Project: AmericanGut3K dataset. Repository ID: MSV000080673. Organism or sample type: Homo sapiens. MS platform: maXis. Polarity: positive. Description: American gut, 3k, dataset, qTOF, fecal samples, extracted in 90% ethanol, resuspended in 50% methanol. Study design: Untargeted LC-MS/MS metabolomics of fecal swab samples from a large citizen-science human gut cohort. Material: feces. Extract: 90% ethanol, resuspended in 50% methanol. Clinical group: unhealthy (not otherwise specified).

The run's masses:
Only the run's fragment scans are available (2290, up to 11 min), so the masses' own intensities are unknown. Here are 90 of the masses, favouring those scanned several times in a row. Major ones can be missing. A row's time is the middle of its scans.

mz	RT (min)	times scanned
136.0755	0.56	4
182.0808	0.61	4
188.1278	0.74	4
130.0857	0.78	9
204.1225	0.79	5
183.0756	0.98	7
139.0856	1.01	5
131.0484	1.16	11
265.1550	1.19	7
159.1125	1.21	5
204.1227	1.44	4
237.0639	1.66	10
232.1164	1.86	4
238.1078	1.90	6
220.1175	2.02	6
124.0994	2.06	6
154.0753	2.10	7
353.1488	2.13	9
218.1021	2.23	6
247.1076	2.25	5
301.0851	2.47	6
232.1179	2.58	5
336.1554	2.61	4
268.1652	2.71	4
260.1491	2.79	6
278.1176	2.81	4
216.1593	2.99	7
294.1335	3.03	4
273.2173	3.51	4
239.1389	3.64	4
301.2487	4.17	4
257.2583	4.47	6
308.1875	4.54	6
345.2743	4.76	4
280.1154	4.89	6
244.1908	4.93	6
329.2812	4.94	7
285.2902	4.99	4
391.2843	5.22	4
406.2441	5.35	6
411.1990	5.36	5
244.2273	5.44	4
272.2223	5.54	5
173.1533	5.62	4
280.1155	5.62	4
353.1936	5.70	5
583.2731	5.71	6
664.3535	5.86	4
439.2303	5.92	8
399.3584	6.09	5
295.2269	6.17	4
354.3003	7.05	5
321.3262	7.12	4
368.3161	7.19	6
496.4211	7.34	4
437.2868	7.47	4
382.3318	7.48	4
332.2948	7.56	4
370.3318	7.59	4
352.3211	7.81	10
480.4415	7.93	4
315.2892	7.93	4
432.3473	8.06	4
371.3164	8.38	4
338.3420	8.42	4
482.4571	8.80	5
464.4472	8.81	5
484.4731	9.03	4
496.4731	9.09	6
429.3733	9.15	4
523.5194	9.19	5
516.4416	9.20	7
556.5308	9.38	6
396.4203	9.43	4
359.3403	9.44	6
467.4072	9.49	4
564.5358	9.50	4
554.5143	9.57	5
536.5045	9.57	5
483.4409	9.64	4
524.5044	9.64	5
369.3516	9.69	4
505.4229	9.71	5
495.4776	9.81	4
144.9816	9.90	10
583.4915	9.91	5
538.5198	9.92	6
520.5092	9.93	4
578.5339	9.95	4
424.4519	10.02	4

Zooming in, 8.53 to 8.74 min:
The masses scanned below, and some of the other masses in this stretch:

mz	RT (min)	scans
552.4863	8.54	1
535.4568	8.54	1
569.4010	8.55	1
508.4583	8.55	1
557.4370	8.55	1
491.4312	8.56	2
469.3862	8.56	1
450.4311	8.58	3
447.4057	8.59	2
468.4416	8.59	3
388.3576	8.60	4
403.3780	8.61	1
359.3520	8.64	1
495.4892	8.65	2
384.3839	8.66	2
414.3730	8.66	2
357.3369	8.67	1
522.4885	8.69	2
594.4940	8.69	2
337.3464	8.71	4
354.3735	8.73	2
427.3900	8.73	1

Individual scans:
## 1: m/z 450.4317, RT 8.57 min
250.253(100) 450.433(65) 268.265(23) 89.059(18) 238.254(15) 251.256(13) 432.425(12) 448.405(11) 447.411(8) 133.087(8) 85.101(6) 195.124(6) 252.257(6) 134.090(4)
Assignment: Formula candidates: C29H56NO2+ 0.65. Assuming C29H56NO2+: fragment formulas: 250.253 C17H32N+, 85.101 C6H13+.

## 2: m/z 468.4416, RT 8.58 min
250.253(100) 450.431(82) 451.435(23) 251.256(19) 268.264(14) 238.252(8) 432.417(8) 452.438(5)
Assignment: Composition C29H58NO3+; not identified further.

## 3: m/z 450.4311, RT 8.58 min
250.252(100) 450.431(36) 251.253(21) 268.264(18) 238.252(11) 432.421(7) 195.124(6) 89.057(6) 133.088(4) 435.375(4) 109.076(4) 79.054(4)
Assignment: Likely the lipid Cer 29:1;O2 (C29H57NO3, [M+H-H2O]+). (p = 0.80).
Annotated peaks:
- 450.431 C29H56NO2+ precursor
- 250.252 C17H32N+
- 238.252 C16H32N+
- 79.054 C6H7+

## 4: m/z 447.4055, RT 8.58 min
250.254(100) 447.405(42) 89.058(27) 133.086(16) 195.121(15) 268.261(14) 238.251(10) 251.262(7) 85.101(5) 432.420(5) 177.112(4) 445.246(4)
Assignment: Best ion formula, uncertain: C26H55O5+. A better scan would help confirm this. Some main peaks are unassigned, so the spectrum may be mixed.

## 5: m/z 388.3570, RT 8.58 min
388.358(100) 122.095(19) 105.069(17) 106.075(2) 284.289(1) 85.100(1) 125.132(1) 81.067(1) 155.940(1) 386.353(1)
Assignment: C26H46NO+; most likely C26H45NO as [M+H]+. No structure assigned. A better scan would help confirm this. (p = 0.88).
Annotated peaks:
- 388.358 C26H46NO+ precursor
- 125.132 C9H17+
- 122.095 C8H12N+
- 105.069 C8H9+
- 85.100 C6H13+
Candidates for C26H45NO [M+H]+, with the chance of each:
- N-(2-phenylethyl)octadecanamide, CCCCCCCCCCCCCCCCCC(=O)NCCc1ccccc1 (in silico) (10%)
- other (90%)

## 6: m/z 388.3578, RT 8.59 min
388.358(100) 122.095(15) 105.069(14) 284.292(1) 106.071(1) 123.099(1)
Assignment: Tentatively N-(2-phenylethyl)octadecanamide, CCCCCCCCCCCCCCCCCC(=O)NCCc1ccccc1 or a related isomer (C26H45NO, [M+H]+). The candidate was generated in silico. (p = 0.68). Class: Fatty Acyls.
Annotated peaks:
- 388.358 C26H46NO+ precursor
- 122.095 C8H12N+
- 105.069 C8H9+

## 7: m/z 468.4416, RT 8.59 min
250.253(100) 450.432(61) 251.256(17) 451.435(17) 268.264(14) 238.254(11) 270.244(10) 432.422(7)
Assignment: Appears at about the same time as scan 3, and the two masses fit one molecule, C29H57NO3, as [M+H-H2O]+ there and [M+H]+ here. That would make the ion C29H58NO3+.
Annotated peaks:
- 268.264 C17H34NO+
- 250.253 C17H32N+

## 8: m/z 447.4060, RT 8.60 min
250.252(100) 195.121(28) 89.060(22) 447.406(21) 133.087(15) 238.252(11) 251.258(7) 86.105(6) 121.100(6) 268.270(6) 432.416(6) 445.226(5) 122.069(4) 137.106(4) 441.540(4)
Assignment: Best ion formula, uncertain: C26H55O5+. A better scan would help confirm this.

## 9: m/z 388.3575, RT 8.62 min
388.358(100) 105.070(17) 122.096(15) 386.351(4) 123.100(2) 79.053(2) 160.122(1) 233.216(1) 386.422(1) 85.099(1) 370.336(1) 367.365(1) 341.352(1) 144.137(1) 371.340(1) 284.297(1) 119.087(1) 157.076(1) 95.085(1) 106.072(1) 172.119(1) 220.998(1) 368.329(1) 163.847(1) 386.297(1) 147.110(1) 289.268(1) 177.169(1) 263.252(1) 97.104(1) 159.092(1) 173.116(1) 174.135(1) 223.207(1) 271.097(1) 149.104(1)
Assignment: C26H46NO+; most likely C26H45NO as [M+H]+. No structure assigned. (p = 0.94).
Annotated peaks:
- 388.358 C26H46NO+ precursor
- 144.137 C8H18NO+
- 122.096 C8H12N+
- 105.070 C8H9+
- 95.085 C7H11+
- 79.053 C6H7+
Candidates for C26H45NO [M+H]+, with the chance of each:
- N-(2-phenylethyl)octadecanamide, CCCCCCCCCCCCCCCCCC(=O)NCCc1ccccc1 (in silico) (11%)
- other (89%)

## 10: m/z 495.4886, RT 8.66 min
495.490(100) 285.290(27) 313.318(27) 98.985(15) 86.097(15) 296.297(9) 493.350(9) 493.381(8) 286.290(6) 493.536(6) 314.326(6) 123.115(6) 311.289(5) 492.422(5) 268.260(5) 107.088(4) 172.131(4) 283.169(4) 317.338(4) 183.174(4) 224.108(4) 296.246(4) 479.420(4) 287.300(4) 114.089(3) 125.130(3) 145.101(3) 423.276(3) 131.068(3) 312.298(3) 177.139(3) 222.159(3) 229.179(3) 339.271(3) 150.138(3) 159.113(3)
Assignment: By mass alone: 145.101 C11H13+, 86.097 C5H12N+. Commonly read as 86.097 (leucine or isoleucine immonium), though other structures fit.

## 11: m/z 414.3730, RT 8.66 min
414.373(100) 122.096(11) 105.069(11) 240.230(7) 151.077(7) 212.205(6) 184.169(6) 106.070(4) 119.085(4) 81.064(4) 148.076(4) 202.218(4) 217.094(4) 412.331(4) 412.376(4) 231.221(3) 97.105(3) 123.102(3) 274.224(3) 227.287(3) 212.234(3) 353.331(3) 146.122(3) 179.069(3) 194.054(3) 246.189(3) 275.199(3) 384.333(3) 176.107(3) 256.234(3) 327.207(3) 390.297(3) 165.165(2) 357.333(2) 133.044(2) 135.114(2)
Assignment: Best ion formula, uncertain: C28H48NO+.

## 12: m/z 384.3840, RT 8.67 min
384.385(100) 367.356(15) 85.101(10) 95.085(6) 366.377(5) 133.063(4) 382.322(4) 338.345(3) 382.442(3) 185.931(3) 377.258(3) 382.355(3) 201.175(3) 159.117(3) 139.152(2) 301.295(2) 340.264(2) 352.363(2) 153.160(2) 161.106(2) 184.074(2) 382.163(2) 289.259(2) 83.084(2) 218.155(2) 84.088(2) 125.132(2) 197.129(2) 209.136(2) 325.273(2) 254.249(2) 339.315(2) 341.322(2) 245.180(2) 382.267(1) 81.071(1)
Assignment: Formula candidates: C24H50NO2+ 0.54. If right, neutral C24H49NO2, [M+H]+. Assuming C24H50NO2+: fragment formulas: 367.356 C24H47O2+, 125.132 C9H17+, 95.085 C7H11+, 85.101 C6H13+, 81.071 C6H9+. Neutral losses: NH3 to 367.356.

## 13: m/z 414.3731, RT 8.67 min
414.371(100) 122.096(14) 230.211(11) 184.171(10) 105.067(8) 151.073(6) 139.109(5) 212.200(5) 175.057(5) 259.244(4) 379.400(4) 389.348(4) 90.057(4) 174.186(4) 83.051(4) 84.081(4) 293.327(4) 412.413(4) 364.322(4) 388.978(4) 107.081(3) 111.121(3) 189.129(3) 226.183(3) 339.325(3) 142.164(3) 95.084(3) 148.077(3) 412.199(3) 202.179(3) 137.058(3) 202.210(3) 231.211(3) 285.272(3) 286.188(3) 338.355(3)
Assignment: Best ion formula, uncertain: C28H48NO+.

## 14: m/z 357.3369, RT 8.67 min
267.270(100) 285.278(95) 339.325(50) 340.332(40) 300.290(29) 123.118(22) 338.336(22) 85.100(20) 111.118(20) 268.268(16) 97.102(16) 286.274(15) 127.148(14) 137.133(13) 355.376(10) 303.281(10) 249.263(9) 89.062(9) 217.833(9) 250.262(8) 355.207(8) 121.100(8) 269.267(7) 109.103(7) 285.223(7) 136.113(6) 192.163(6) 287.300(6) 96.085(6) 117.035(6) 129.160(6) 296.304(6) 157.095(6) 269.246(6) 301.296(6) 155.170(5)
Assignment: Best ion formula, uncertain: C22H45O3+.

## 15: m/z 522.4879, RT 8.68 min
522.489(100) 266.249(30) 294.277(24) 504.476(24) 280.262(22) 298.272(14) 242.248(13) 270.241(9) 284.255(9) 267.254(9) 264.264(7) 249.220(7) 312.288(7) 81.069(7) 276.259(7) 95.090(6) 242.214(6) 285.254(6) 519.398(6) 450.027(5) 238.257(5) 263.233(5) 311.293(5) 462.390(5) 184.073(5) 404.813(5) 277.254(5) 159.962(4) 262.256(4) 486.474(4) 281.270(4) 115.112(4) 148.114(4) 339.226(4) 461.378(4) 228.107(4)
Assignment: Best ion formula, uncertain: C33H64NO3+.

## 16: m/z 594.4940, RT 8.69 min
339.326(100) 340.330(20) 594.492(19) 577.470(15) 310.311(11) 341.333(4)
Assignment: C32H68NO8+; most likely C32H64O8 as [M+NH4]+. No structure assigned. Some main peaks are unassigned, so the spectrum may be mixed.

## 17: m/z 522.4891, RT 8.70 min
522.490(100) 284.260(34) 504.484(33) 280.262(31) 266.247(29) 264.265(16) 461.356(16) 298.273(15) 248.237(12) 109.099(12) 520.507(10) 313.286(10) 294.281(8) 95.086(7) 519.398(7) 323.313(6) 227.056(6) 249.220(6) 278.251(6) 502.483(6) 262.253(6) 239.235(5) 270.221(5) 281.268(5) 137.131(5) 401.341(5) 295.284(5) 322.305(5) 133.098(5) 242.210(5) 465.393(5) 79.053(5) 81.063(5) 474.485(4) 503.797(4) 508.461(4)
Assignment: Neutral losses: CH4S to 474.485. By mass alone: 79.053 C6H7+.

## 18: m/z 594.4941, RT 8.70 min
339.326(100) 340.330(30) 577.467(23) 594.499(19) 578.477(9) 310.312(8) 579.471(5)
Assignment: C32H68NO8+; most likely C32H64O8 as [M+NH4]+. No structure assigned. Some main peaks are unassigned, so the spectrum may be mixed.

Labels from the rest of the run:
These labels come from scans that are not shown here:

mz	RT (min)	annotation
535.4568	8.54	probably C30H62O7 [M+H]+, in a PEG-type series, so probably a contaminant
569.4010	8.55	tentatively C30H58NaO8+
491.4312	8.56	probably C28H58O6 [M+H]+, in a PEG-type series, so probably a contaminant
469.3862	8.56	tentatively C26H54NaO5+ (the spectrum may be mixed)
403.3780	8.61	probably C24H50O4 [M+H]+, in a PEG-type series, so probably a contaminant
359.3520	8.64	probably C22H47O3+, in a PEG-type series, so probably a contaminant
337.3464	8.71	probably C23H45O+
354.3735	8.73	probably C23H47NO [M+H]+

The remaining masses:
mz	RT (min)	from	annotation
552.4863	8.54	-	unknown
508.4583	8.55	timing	probably [M+NH4]+ of the molecule that gives 491.4312 (C28H58O6), in a PEG-type series, so probably a contaminant
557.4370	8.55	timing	probably [M+Na]+ of the molecule that gives 535.4568 (C30H62O7), in a PEG-type series, so probably a contaminant
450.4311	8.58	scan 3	likely Cer 29:1;O2, C29H57NO3 [M+H-H2O]+
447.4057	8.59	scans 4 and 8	tentatively C26H55O5+ (the spectrum may be mixed), in a PEG-type series, so probably a contaminant
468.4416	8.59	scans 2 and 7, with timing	probably [M+H]+ of the molecule that gives 450.4311 (likely Cer 29:1;O2)
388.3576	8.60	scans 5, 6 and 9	tentatively N-(2-phenylethyl)octadecanamide or an isomer, C26H45NO [M+H]+
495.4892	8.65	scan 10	unknown
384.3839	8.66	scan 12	unknown
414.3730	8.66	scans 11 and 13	tentatively C28H48NO+
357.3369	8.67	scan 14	tentatively C22H45O3+
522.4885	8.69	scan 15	tentatively C33H64NO3+
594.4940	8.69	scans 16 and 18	probably C32H64O8 [M+NH4]+ (the spectrum may be mixed)
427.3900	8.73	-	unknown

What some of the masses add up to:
- At 8.54 min, 2 masses probably come from one molecule, C30H62O7, in a PEG-type series, so probably a contaminant: 535.4568 [M+H]+ and 557.4370 [M+Na]+.
- At 8.56 min, 2 masses probably come from one molecule, C28H58O6, in a PEG-type series, so probably a contaminant: 491.4312 [M+H]+ and 508.4583 [M+NH4]+.
- At 8.58 min, 2 masses probably come from one molecule, likely Cer 29:1;O2 (C29H57NO3): 450.4311 [M+H-H2O]+ and 468.4416 [M+H]+.